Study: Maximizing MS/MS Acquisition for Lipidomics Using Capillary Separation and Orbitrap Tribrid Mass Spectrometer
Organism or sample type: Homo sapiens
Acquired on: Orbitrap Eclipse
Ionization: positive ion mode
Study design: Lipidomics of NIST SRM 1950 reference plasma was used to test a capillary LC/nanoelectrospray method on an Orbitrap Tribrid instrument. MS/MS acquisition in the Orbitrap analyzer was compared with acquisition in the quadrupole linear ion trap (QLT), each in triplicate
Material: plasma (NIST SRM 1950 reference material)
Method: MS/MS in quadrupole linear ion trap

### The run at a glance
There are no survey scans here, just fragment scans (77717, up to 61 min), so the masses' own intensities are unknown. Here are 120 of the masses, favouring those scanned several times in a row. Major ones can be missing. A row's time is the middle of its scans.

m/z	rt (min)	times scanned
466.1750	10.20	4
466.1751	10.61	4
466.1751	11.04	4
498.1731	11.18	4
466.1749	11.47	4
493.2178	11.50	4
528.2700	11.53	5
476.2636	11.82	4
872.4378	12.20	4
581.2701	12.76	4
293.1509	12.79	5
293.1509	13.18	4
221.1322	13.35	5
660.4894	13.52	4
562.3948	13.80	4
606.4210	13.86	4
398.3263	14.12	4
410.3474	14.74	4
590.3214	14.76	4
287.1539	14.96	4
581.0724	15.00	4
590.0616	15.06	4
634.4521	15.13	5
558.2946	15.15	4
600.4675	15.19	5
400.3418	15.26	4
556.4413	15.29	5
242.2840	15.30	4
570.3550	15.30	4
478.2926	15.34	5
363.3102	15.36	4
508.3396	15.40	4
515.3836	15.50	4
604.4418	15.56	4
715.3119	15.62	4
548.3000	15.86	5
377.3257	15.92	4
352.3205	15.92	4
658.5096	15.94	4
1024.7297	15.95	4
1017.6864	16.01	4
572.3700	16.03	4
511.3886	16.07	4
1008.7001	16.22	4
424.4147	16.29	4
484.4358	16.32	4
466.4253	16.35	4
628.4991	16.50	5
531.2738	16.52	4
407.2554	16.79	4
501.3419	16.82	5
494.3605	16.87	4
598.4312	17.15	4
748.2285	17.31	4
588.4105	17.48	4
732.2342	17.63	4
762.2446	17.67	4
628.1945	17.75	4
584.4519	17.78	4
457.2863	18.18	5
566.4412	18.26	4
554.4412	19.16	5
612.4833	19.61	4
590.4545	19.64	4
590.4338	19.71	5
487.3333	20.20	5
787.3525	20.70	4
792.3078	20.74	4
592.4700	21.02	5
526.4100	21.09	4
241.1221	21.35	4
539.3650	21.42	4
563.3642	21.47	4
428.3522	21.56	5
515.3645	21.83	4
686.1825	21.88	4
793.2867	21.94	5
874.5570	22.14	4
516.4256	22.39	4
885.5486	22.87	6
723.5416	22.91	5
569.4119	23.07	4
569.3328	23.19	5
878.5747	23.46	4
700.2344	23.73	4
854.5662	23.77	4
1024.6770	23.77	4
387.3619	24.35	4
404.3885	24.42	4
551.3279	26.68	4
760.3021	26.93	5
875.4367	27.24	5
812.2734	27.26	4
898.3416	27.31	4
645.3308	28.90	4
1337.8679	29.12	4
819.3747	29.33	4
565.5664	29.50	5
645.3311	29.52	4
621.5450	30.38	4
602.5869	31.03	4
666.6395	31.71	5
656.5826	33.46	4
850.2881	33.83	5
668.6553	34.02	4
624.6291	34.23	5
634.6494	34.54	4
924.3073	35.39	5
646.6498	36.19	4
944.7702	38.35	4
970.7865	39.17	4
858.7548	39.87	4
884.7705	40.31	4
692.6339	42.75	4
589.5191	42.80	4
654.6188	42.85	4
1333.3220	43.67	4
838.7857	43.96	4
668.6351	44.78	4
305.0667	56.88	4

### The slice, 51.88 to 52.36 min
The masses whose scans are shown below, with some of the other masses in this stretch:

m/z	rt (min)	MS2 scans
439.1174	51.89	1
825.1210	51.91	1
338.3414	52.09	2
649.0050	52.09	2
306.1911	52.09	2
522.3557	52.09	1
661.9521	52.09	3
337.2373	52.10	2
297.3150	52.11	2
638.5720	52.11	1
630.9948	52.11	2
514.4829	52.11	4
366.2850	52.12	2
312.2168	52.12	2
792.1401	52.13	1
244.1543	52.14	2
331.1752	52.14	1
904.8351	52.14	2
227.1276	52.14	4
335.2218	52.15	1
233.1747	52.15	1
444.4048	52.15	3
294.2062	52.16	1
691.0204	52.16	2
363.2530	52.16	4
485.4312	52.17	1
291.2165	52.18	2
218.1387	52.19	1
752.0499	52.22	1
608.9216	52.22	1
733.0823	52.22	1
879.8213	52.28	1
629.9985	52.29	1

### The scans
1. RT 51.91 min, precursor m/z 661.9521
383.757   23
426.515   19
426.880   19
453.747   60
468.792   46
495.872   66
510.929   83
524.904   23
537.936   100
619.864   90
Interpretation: Reads as inorganic or metal-containing ion. Estimated probability 0.65.

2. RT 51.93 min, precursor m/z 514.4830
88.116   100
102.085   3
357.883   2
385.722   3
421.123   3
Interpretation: The ion is C31H64NO4+. This scan alone may not settle the call. Some main peaks are unassigned, so the spectrum may be mixed.

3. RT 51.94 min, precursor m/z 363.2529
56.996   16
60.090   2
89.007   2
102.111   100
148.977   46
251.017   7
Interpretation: Best ion formula, uncertain: C22H35O4+. This scan alone may not settle the call. Some main peaks are unassigned, so the spectrum may be mixed.

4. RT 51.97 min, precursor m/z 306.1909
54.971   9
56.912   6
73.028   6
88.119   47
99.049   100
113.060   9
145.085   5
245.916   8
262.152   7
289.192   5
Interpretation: Best ion formula, uncertain: C14H28NO6+. This scan alone may not settle the call. Some main peaks are unassigned, so the spectrum may be mixed.

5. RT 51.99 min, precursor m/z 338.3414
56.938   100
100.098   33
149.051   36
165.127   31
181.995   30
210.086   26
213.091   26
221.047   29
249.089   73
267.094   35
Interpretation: No confident match or formula.

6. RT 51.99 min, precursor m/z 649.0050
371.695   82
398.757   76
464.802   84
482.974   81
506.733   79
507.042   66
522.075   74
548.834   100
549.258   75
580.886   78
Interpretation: Reads as inorganic or metal-containing ion. Estimated probability 0.65.

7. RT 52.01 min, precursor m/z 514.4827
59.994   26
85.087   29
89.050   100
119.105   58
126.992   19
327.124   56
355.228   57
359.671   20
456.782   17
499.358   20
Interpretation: The ion is C31H64NO4+. This scan alone may not settle the call. Some main peaks are unassigned, so the spectrum may be mixed.

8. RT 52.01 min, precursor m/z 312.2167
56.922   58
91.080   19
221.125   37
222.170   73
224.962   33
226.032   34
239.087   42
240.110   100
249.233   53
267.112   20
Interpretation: Best ion formula, uncertain: C17H30NO4+. Some main peaks are unassigned, so the spectrum may be mixed.

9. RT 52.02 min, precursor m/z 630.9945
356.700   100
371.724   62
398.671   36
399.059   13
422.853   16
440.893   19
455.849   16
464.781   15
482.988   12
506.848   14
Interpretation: Reads as inorganic or metal-containing ion. Estimated probability 0.65.

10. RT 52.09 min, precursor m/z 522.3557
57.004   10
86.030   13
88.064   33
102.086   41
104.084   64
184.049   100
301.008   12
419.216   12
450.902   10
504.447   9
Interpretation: Best ion formula, uncertain: C26H53NO7P+.

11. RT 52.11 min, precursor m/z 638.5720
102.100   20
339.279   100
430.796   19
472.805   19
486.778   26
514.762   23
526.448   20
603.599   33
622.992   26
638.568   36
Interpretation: Best ion formula, uncertain: C39H76NO5+. Some main peaks are unassigned, so the spectrum may be mixed.

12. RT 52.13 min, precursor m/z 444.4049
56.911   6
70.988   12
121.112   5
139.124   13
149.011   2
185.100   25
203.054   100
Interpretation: Best ion formula, uncertain: C26H54NO4+. Some main peaks are unassigned, so the spectrum may be mixed.

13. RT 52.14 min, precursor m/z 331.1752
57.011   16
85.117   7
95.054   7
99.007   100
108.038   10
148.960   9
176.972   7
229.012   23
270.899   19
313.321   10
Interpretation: Best ion formula, uncertain: C16H27O7+. Estimated probability 0.57.

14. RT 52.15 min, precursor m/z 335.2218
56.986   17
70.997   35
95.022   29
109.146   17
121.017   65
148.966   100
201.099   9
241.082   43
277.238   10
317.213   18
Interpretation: Best ion formula, uncertain: C20H31O4+.

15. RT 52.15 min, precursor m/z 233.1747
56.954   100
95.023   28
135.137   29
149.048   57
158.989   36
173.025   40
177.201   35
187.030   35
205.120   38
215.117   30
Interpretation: Not annotated.

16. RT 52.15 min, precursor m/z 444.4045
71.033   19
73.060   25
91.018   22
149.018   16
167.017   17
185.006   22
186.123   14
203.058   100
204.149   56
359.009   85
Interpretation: Best ion formula, uncertain: C26H54NO4+.

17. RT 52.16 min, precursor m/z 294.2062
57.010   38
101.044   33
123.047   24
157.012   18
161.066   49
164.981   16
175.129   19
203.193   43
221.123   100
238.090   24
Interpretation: Best ion formula, uncertain: C17H28NO3+. Some main peaks are unassigned, so the spectrum may be mixed.

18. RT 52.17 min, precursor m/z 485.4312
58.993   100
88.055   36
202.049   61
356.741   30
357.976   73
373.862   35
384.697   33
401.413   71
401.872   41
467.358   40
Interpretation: Best ion formula, uncertain: C28H57N2O4+. This ion alone may not settle the call.

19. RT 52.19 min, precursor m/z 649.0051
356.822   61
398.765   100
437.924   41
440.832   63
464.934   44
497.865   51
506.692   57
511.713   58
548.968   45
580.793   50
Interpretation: Reads as inorganic or metal-containing ion. Estimated probability 0.65.

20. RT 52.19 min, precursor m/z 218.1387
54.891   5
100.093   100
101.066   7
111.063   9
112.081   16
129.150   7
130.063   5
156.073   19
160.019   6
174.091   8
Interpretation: Best ion formula, uncertain: C10H20NO4+. Some main peaks are unassigned, so the spectrum may be mixed.

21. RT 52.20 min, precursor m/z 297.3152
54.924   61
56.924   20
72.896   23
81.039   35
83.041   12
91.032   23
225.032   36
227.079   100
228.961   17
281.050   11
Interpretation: No annotation.

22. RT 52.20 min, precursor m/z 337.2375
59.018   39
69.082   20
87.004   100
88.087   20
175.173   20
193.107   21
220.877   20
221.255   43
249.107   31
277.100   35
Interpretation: Best ion formula, uncertain: C20H33O4+. Some main peaks are unassigned, so the spectrum may be mixed.

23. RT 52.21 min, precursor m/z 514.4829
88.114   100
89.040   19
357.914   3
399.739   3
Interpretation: Best ion formula, uncertain: C31H64NO4+. Some main peaks are unassigned, so the spectrum may be mixed.

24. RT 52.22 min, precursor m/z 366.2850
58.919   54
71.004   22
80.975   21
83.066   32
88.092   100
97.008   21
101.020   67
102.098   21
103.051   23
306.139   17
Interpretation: Best ion formula, uncertain: C18H40NO6+. This scan alone may not settle the call. Some main peaks are unassigned, so the spectrum may be mixed.

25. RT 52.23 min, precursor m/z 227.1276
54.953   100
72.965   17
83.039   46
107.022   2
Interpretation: The ion is C12H19O4+. This scan alone may not settle the call. Some main peaks are unassigned, so the spectrum may be mixed.

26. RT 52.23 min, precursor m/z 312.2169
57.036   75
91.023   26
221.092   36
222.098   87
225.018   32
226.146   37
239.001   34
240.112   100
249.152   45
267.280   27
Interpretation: Best ion formula, uncertain: C17H30NO4+. Some main peaks are unassigned, so the spectrum may be mixed.

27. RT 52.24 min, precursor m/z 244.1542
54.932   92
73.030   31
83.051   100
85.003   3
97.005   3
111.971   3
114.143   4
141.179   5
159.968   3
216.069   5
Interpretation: Best ion formula, uncertain: C12H22NO4+. Some main peaks are unassigned, so the spectrum may be mixed.

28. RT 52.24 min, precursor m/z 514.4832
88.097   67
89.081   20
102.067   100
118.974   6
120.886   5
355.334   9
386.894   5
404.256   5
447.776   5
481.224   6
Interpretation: Best ion formula, uncertain: C31H64NO4+. Estimated probability 0.58.

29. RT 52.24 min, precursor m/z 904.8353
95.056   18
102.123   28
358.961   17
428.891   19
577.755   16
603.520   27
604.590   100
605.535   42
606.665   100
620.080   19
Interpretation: Best ion formula, uncertain: C57H110NO6+. This scan alone may not settle the call.

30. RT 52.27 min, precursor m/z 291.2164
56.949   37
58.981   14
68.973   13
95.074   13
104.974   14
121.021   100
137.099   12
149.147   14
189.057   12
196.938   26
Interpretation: Unassigned.

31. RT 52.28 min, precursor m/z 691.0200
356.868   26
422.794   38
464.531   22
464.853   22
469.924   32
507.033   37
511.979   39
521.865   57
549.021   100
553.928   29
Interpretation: Reads as inorganic or metal-containing ion. Estimated probability 0.65.

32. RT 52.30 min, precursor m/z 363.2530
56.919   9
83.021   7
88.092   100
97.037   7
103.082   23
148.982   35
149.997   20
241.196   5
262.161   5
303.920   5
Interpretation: Best ion formula, uncertain: C22H35O4+. Some main peaks are unassigned, so the spectrum may be mixed.

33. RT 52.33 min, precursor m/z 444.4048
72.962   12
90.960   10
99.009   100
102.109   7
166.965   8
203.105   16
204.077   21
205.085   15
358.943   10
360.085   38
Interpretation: Best ion formula, uncertain: C26H54NO4+.

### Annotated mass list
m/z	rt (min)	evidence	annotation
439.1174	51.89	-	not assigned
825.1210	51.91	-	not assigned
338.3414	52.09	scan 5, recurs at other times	not assigned (perhaps background, or a peak's tail)
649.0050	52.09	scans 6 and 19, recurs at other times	probably an inorganic or metal-containing ion (perhaps background, or a peak's tail)
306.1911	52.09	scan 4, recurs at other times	tentatively C14H28NO6+ (the spectrum may be mixed) (perhaps background, or a peak's tail)
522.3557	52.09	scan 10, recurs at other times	tentatively C26H53NO7P+ (perhaps background, or a peak's tail)
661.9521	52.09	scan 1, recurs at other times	probably an inorganic or metal-containing ion (perhaps background, or a peak's tail)
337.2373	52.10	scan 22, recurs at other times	tentatively C20H33O4+ (the spectrum may be mixed) (perhaps background, or a peak's tail)
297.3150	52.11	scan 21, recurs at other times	not assigned (perhaps background, or a peak's tail)
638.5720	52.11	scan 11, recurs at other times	tentatively C39H76NO5+ (the spectrum may be mixed) (perhaps background, or a peak's tail)
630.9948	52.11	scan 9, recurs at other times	probably an inorganic or metal-containing ion (perhaps background, or a peak's tail)
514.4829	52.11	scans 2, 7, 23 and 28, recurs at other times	probably C31H64NO4+ (the spectrum may be mixed) (perhaps background, or a peak's tail)
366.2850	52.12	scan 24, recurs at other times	tentatively C18H40NO6+ (the spectrum may be mixed) (perhaps background, or a peak's tail)
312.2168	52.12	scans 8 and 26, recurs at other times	tentatively C17H30NO4+ (the spectrum may be mixed) (perhaps background, or a peak's tail)
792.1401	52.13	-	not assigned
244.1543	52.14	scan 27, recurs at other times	tentatively C12H22NO4+ (the spectrum may be mixed) (perhaps background, or a peak's tail)
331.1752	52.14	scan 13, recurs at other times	tentatively C16H27O7+ (perhaps background, or a peak's tail)
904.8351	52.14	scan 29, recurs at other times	tentatively C57H110NO6+ (perhaps background, or a peak's tail)
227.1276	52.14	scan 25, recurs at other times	probably C12H19O4+ (the spectrum may be mixed) (perhaps background, or a peak's tail)
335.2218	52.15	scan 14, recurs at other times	tentatively C20H31O4+ (perhaps background, or a peak's tail)
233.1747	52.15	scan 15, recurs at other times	not assigned (perhaps background, or a peak's tail)
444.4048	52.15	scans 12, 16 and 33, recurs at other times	tentatively C26H54NO4+ (the spectrum may be mixed) (perhaps background, or a peak's tail)
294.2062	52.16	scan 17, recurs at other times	tentatively C17H28NO3+ (the spectrum may be mixed) (perhaps background, or a peak's tail)
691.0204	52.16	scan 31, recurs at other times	probably an inorganic or metal-containing ion (perhaps background, or a peak's tail)
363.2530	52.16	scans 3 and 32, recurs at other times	tentatively C22H35O4+ (the spectrum may be mixed) (perhaps background, or a peak's tail)
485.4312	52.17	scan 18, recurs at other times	tentatively C28H57N2O4+ (perhaps background, or a peak's tail)
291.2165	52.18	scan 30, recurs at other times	not assigned (perhaps background, or a peak's tail)
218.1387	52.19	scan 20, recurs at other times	tentatively C10H20NO4+ (the spectrum may be mixed) (perhaps background, or a peak's tail)
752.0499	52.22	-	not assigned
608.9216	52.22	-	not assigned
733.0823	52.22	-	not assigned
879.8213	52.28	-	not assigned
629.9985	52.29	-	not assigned